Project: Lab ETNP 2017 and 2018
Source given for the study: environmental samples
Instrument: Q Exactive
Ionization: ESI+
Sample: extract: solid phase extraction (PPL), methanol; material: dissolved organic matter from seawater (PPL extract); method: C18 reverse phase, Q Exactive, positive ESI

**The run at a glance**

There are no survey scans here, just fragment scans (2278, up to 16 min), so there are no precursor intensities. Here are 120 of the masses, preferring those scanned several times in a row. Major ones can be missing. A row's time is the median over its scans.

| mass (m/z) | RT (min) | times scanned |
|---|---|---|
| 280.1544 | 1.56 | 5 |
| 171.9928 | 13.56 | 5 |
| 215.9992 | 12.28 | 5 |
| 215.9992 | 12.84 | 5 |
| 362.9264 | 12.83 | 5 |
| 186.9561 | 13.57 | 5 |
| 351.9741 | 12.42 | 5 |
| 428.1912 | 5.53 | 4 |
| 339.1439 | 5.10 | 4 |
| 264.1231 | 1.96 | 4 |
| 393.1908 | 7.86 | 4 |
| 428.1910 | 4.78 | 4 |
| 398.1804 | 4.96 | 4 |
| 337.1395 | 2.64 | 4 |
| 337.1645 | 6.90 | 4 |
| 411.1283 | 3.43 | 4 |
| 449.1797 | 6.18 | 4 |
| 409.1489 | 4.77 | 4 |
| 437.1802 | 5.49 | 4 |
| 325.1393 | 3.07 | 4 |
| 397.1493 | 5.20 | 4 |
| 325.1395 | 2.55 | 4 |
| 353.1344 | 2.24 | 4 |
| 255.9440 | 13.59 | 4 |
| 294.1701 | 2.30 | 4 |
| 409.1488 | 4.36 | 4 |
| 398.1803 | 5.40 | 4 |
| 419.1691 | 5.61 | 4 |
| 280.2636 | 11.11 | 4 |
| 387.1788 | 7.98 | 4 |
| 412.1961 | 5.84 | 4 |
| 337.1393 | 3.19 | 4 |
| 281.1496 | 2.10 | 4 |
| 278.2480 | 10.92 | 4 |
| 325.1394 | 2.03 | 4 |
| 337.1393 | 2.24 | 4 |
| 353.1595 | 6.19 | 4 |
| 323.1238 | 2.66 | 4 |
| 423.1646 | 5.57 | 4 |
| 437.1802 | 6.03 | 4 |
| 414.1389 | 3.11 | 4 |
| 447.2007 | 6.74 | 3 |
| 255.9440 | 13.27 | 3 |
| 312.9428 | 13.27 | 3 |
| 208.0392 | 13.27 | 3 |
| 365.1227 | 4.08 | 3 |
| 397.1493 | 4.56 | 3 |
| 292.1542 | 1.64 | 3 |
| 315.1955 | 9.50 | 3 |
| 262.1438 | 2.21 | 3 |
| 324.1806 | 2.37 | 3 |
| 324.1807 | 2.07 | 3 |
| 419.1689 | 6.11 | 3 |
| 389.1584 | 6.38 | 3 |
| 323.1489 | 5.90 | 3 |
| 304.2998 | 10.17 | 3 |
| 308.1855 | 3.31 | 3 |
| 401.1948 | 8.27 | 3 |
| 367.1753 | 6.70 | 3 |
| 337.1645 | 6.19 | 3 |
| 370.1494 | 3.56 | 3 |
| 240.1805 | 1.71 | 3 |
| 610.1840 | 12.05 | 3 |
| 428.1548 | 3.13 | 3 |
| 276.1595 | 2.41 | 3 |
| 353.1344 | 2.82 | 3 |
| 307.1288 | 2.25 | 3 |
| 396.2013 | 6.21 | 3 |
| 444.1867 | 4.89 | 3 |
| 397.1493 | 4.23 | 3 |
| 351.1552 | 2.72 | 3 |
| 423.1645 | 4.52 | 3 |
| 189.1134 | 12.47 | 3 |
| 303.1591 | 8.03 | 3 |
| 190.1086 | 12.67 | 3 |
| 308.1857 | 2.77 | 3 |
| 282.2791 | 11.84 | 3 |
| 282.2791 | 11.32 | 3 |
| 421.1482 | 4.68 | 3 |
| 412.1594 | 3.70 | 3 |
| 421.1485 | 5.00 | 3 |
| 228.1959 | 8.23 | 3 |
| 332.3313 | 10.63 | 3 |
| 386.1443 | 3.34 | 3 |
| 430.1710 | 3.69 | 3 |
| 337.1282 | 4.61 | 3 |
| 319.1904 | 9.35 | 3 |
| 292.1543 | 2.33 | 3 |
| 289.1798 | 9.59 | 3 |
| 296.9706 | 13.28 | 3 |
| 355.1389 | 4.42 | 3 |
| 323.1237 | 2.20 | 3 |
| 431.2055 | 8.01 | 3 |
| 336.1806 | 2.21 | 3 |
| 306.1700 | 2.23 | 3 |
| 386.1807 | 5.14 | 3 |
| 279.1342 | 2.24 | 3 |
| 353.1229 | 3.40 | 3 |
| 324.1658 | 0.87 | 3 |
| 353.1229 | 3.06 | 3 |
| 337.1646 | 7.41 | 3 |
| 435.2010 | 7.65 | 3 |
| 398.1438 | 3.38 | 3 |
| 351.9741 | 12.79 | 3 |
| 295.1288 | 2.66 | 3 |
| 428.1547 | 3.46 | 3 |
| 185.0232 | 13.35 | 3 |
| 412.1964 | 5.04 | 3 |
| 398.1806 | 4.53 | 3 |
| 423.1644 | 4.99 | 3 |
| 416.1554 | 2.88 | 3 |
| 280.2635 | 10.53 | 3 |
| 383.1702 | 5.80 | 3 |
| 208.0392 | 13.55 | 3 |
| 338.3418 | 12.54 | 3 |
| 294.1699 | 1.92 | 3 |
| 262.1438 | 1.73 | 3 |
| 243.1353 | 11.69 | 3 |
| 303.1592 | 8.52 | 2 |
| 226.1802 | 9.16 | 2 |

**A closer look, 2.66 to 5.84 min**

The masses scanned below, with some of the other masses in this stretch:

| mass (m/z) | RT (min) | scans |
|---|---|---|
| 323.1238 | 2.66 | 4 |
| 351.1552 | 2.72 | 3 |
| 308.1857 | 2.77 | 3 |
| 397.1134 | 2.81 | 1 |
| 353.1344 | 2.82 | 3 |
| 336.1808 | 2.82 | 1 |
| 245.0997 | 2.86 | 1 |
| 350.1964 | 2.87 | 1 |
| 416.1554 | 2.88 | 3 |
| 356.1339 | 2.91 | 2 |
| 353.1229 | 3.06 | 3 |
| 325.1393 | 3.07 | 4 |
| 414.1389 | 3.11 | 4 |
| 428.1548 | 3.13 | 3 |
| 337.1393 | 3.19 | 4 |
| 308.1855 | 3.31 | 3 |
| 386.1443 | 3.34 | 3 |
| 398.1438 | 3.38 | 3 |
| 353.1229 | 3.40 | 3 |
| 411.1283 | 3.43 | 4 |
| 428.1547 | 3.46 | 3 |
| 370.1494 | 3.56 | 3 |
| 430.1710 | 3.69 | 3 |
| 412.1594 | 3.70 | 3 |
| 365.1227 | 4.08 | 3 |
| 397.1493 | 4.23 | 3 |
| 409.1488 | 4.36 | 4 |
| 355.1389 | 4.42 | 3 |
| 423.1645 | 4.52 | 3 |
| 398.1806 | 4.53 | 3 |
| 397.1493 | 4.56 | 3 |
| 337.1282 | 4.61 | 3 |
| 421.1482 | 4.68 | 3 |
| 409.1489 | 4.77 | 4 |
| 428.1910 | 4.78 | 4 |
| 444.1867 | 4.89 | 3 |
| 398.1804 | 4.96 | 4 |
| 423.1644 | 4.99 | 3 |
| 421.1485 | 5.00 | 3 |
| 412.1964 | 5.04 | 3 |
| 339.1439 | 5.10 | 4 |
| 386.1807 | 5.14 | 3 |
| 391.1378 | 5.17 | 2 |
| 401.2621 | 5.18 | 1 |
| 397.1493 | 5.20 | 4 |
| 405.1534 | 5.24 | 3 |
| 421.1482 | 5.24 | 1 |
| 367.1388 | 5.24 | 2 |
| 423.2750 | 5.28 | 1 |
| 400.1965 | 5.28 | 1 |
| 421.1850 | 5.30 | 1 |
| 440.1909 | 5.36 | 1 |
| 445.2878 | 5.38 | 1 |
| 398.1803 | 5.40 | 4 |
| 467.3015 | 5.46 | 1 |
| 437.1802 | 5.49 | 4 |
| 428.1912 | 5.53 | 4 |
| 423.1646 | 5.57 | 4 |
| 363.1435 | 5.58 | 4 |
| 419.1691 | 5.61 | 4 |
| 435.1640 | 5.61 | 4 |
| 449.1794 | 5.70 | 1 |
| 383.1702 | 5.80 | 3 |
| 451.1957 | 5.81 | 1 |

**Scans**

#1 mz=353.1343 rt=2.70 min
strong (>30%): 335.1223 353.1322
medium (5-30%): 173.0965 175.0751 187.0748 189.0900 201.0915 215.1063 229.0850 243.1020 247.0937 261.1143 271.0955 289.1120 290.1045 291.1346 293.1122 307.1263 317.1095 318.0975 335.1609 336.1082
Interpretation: Neutral losses: NH3 to 336.1082, H2O + NH3 to 318.0975, C2H4O2 to 293.1122.

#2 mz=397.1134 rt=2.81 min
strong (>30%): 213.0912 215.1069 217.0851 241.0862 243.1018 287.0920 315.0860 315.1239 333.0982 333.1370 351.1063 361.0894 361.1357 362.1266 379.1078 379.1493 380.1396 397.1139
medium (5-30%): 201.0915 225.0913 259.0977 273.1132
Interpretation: Tentative composition C18H21O10+. (p = 0.64).
Annotated peaks: 397.1139: C18H21O10+ (precursor); 315.0860: C17H15O6+; 287.0920: C16H15O5+; 273.1132: C16H17O4+; 243.1018: C15H15O3+; 241.0862: C15H13O3+; 225.0913: C15H13O2+; 217.0851: C13H13O3+; 215.1069: C14H15O2+; 213.0912: C14H13O2+; 201.0915: C13H13O2+

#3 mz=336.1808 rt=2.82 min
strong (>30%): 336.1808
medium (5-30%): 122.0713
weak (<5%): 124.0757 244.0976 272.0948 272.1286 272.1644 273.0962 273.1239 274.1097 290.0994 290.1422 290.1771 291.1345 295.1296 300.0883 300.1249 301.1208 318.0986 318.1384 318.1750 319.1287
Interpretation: Tentative composition C18H26NO5+. This scan alone may not settle the call.

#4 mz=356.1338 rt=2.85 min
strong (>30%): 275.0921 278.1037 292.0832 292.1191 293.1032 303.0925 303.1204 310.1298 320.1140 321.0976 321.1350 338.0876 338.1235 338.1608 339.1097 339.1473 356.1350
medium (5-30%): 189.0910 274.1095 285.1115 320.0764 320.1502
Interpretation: Tentative composition C16H22NO8+.

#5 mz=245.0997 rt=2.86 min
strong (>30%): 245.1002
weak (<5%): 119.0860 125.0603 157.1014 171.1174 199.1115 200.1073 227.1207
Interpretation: Composition C9H18NaO6+; not identified further. This ion alone may not settle the call.

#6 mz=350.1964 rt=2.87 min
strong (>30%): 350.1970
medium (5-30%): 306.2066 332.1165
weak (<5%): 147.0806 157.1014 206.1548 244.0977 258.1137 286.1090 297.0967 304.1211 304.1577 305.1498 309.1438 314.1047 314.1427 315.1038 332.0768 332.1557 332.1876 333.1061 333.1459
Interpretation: Reads as metal adduct ion. (p = 0.60)

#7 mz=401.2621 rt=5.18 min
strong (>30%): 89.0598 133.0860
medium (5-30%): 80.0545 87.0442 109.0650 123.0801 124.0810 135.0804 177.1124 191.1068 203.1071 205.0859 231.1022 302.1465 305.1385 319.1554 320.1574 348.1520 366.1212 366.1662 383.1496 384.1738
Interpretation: Low-mass fragments fit 135.0804 C9H11O+, 133.0860 C6H13O3+, 123.0801 C8H11O+, 109.0650 C7H9O+, 89.0598 C4H9O2+, 87.0442 C4H7O2+. Commonly read as 133.0860 (polyethylene glycol unit), 89.0598 (polyethylene glycol unit), though other structures fit.

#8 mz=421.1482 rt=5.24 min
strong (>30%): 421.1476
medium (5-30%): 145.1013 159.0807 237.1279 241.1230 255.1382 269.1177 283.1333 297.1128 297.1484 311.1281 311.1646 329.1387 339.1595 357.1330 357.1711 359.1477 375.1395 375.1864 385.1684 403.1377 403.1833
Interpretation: Tentative composition C21H25O9+. This scan alone may not settle the call. (p = 0.82).
Annotated peaks: 421.1476: C21H25O9+ (precursor); 403.1377: C21H23O8+ loss of H2O; 357.1330: C20H21O6+ loss of CH2O2 + H2O; 329.1387: C19H21O5+ loss of C2H4O4; 311.1281: C19H19O4+; 297.1484: C19H21O3+; 297.1128: C18H17O4+; 283.1333: C18H19O3+; 269.1177: C17H17O3+; 255.1382: C17H19O2+; 241.1230: C16H17O2+; 237.1279: C17H17O+; 159.0807: C11H11O+; 145.1013: C11H13+

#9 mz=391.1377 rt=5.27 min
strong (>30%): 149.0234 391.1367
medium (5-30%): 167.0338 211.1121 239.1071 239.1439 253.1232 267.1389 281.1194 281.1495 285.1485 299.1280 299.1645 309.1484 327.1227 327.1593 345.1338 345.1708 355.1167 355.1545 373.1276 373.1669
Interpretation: Neutral losses: H2O to 373.1276. Candidate ion formulas, none certain: C20H23O8+, score 0.71. Top candidate: [M+H]+ of C20H22O8. Under C20H23O8+: peaks explained: 373.1276 C20H21O7+, 355.1167 C20H19O6+, 345.1338 C19H21O6+, 327.1227 C19H19O5+, 299.1280 C18H19O4+, 285.1485 C18H21O3+, 267.1389 C18H19O2+, 253.1232 C17H17O2+, 239.1439 C17H19O+, 239.1071 C16H15O2+, 211.1121 C15H15O+, 167.0338 C8H7O4+, 149.0234 C8H5O3+.

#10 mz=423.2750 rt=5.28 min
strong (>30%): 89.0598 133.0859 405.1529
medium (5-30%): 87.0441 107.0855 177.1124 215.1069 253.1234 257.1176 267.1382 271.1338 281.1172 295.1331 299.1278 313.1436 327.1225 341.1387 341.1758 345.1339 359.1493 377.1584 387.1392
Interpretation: Low-mass fragments fit 133.0859 C6H13O3+, 107.0855 C8H11+, 89.0598 C4H9O2+, 87.0441 C4H7O2+. Commonly read as 133.0859 (polyethylene glycol unit), 89.0598 (polyethylene glycol unit), though other structures fit.

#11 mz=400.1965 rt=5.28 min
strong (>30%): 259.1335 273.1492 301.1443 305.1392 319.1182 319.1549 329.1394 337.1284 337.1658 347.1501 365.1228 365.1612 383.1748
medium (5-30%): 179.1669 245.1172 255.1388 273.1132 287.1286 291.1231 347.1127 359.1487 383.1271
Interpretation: Composition C19H30NO8+; not identified further. (p = 1.00).
Annotated peaks: 347.1501: C19H23O6+ loss of 2 H2O + NH3; 337.1658: C18H25O6+ loss of CH5NO2; 337.1284: C17H21O7+; 329.1394: C19H21O5+; 319.1549: C18H23O5+; 319.1182: C17H19O6+; 305.1392: C17H21O5+; 301.1443: C18H21O4+; 291.1231: C16H19O5+; 287.1286: C17H19O4+; 273.1492: C17H21O3+; 273.1132: C16H17O4+; 259.1335: C16H19O3+; 255.1388: C17H19O2+

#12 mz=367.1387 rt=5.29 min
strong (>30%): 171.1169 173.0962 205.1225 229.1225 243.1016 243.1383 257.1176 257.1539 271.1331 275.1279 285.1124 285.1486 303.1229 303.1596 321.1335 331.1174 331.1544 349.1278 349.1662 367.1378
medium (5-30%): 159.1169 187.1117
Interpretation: C18H23O8+; most likely C18H22O8 as [M+H]+. No structure assigned. (p = 0.88).
Annotated peaks: 367.1378: C18H23O8+ (precursor); 349.1278: C18H21O7+ loss of H2O; 331.1174: C18H19O6+ loss of 2 H2O; 321.1335: C17H21O6+ loss of CH2O2; 303.1229: C17H19O5+ loss of CH2O2 + H2O; 285.1124: C17H17O4+; 275.1279: C16H19O4+ loss of C2H4O4; 271.1331: C17H19O3+ loss of CH4O5; 257.1176: C16H17O3+; 243.1383: C16H19O2+; 243.1016: C15H15O3+; 229.1225: C15H17O2+; 205.1225: C13H17O2+; 187.1117: C13H15O+; 173.0962: C12H13O+; 171.1169: C13H15+; 159.1169: C12H15+

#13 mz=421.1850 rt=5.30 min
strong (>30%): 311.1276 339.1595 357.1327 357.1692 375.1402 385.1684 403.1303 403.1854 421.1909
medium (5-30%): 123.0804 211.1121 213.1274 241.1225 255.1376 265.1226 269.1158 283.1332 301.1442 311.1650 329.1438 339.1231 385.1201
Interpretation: C22H29O8+; most likely C22H28O8 as [M+H]+. No structure assigned. (p = 0.86).
Annotated peaks: 421.1909: C22H29O8+ (precursor); 357.1692: C21H25O5+ loss of CH2O2 + H2O; 357.1327: C20H21O6+; 339.1595: C21H23O4+; 339.1231: C20H19O5+; 311.1650: C20H23O3+; 311.1276: C19H19O4+; 301.1442: C18H21O4+; 283.1332: C18H19O3+; 255.1376: C17H19O2+; 241.1225: C16H17O2+; 213.1274: C15H17O+; 211.1121: C15H15O+; 123.0804: C8H11O+

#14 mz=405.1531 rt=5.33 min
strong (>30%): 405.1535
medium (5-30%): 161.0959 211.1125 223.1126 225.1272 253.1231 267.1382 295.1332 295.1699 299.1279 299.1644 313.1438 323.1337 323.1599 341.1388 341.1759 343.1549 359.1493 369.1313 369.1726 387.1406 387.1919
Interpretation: Reads as calcium adduct ion (CaC15H29N2O8+). (p = 0.69)

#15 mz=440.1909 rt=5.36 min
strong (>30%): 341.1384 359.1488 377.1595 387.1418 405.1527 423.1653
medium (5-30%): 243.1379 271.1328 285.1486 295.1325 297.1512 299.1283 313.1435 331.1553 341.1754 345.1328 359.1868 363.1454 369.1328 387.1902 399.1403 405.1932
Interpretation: Composition C21H30NO9+; not identified further. (p = 1.00).
Annotated peaks: 423.1653: C21H27O9+ loss of NH3; 387.1902: C18H29NO8+•; 377.1595: C20H25O7+ loss of CH5NO2; 369.1328: C21H21O6+; 359.1488: C20H23O6+; 345.1328: C19H21O6+; 341.1384: C20H21O5+; 331.1553: C19H23O5+; 313.1435: C19H21O4+; 299.1283: C18H19O4+; 295.1325: C19H19O3+; 285.1486: C18H21O3+; 271.1328: C17H19O3+; 243.1379: C16H19O2+

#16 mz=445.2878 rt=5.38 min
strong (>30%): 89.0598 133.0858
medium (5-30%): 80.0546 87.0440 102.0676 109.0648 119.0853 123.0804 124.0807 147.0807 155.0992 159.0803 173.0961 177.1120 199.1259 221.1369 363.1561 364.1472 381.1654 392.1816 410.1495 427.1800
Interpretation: Low-mass fragments fit 133.0858 C6H13O3+, 123.0804 C8H11O+, 119.0853 C9H11+, 109.0648 C7H9O+, 89.0598 C4H9O2+, 87.0440 C4H7O2+. Commonly read as 133.0858 (polyethylene glycol unit), 89.0598 (polyethylene glycol unit), though other structures fit.

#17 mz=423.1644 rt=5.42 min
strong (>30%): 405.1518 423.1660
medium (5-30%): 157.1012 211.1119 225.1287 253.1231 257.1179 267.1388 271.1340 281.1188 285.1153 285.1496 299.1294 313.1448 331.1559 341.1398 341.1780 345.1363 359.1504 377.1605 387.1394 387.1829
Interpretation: C21H27O9+; most likely C21H26O9 as [M+H]+. No structure assigned.

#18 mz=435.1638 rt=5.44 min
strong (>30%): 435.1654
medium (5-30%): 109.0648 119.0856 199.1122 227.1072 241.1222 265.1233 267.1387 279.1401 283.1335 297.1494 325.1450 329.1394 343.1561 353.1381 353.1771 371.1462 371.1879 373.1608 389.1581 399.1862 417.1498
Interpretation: Tentative composition C22H27O9+. (p = 0.67).
Annotated peaks: 435.1654: C22H27O9+ (precursor); 353.1381: C21H21O5+; 329.1394: C19H21O5+; 297.1494: C19H21O3+; 283.1335: C18H19O3+; 267.1387: C18H19O2+; 265.1233: C18H17O2+; 241.1222: C16H17O2+; 227.1072: C15H15O2+; 199.1122: C14H15O+; 119.0856: C9H11+; 109.0648: C7H9O+

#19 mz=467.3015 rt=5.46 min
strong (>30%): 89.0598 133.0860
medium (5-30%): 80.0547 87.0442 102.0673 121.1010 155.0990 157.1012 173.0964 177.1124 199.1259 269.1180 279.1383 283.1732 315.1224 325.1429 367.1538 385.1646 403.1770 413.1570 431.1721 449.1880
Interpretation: Low-mass fragments fit 157.1012 C12H13+, 133.0860 C6H13O3+, 121.1010 C9H13+, 89.0598 C4H9O2+, 87.0442 C4H7O2+. Commonly read as 133.0860 (polyethylene glycol unit), 89.0598 (polyethylene glycol unit), though other structures fit.

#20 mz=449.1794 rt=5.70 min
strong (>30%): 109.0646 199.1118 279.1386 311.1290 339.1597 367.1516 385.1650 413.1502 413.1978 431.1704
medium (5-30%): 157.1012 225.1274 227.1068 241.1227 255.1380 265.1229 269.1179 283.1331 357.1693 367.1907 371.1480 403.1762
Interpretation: Tentative composition C23H29O9+. This scan alone may not settle the call. (p = 0.87).
Annotated peaks: 431.1704: C23H27O8+ loss of H2O; 403.1762: C22H27O7+ loss of CH2O2; 385.1650: C22H25O6+ loss of CH2O2 + H2O; 371.1480: C21H23O6+ loss of C2H6O3; 357.1693: C21H25O5+ loss of C2H4O4; 339.1597: C21H23O4+; 311.1290: C19H19O4+; 283.1331: C18H19O3+; 279.1386: C19H19O2+; 269.1179: C17H17O3+; 265.1229: C18H17O2+; 255.1380: C17H19O2+; 241.1227: C16H17O2+; 227.1068: C15H15O2+; 225.1274: C16H17O+; 199.1118: C14H15O+; 157.1012: C12H13+; 109.0646: C7H9O+

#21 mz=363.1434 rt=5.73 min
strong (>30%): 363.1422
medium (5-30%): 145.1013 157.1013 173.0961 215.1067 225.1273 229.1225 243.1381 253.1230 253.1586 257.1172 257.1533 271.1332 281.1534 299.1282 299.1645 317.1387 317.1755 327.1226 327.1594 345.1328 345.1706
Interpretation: C19H23O7+; most likely C19H22O7 as [M+H]+. No structure assigned. (p = 0.91).
Annotated peaks: 363.1422: C19H23O7+ (precursor); 345.1328: C19H21O6+ loss of H2O; 327.1226: C19H19O5+ loss of 2 H2O; 317.1387: C18H21O5+ loss of CH2O2; 299.1282: C18H19O4+ loss of CH2O2 + H2O; 271.1332: C17H19O3+ loss of C2H4O4; 257.1533: C17H21O2+; 257.1172: C16H17O3+; 253.1230: C17H17O2+; 243.1381: C16H19O2+; 229.1225: C15H17O2+; 225.1273: C16H17O+; 215.1067: C14H15O2+; 173.0961: C12H13O+; 157.1013: C12H13+; 145.1013: C11H13+

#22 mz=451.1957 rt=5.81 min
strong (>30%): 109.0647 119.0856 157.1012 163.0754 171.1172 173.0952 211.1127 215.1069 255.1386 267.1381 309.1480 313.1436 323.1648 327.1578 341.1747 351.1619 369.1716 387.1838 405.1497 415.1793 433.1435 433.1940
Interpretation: Composition C23H31O9+; not identified further. This scan alone may not settle the call. (p = 0.98).
Annotated peaks: 341.1747: C21H25O4+; 323.1648: C21H23O3+; 313.1436: C19H21O4+; 309.1480: C20H21O3+; 267.1381: C18H19O2+; 255.1386: C17H19O2+; 215.1069: C14H15O2+; 211.1127: C15H15O+; 173.0952: C12H13O+; 171.1172: C13H15+; 163.0754: C10H11O2+; 157.1012: C12H13+; 119.0856: C9H11+; 109.0647: C7H9O+

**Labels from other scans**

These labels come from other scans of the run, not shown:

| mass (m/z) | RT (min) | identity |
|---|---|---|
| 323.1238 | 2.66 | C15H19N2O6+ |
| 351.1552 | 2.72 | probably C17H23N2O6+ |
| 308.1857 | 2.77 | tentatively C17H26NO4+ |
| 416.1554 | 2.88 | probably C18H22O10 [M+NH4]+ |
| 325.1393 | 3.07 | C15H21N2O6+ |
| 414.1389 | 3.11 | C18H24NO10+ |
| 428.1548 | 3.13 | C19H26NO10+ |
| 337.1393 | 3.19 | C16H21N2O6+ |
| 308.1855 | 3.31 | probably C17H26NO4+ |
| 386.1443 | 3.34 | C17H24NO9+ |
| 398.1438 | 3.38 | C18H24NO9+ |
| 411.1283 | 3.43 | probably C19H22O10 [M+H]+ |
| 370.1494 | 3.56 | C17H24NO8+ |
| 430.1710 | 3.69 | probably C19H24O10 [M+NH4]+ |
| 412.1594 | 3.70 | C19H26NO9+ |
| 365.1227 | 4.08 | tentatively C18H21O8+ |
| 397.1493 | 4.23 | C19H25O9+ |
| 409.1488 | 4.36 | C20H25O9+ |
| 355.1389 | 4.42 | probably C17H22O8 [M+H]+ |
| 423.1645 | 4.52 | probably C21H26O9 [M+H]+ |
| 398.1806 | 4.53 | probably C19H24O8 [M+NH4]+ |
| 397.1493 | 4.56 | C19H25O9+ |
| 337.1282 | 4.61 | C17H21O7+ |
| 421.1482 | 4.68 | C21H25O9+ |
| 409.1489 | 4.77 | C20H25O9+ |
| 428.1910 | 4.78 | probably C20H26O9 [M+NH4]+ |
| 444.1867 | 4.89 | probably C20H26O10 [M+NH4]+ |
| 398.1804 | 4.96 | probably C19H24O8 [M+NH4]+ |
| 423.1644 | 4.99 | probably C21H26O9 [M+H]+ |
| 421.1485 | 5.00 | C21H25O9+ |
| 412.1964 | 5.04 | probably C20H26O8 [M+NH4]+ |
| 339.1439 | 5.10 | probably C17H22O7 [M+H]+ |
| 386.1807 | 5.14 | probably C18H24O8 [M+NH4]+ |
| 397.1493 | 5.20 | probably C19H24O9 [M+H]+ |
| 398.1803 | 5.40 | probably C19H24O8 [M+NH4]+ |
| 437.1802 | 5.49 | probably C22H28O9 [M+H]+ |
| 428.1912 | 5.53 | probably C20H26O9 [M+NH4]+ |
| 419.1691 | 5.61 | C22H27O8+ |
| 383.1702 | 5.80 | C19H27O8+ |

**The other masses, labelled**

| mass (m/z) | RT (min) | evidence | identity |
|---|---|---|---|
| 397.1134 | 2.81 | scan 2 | tentatively C18H21O10+ |
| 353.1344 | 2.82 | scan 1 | unassigned |
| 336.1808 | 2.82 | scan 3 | tentatively C18H26NO5+ |
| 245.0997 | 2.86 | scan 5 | probably C9H18NaO6+ |
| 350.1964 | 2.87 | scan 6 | probably a metal adduct ion |
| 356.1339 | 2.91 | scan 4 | tentatively C16H22NO8+ |
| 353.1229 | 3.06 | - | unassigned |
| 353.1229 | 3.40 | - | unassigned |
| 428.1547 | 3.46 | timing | probably [M+NH4]+ of the molecule that gives 411.1283 (C19H22O10) |
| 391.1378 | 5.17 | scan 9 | unassigned |
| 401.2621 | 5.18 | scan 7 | unassigned |
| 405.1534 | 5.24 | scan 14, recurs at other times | probably a calcium adduct ion (perhaps background, or a peak's tail) |
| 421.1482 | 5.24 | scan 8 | tentatively C21H25O9+ |
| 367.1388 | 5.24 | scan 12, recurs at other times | probably C18H22O8 [M+H]+ (perhaps background, or a peak's tail) |
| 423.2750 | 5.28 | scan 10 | unassigned |
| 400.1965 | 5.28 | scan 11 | C19H30NO8+ |
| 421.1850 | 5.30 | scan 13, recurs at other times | probably C22H28O8 [M+H]+ (perhaps background, or a peak's tail) |
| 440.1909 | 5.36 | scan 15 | C21H30NO9+ |
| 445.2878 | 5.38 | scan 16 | unassigned |
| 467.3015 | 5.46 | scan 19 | unassigned |
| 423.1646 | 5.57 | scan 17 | probably C21H26O9 [M+H]+ |
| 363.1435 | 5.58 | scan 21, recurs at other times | probably C19H22O7 [M+H]+ (perhaps background, or a peak's tail) |
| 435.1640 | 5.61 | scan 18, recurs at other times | tentatively C22H27O9+ (perhaps background, or a peak's tail) |
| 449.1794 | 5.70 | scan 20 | tentatively C23H29O9+ |
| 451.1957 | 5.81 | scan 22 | probably C23H31O9+ |

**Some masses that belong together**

- At 3.43 min, 2 masses probably come from one molecule, C19H22O10: 411.1283 [M+H]+ and 428.1547 [M+NH4]+.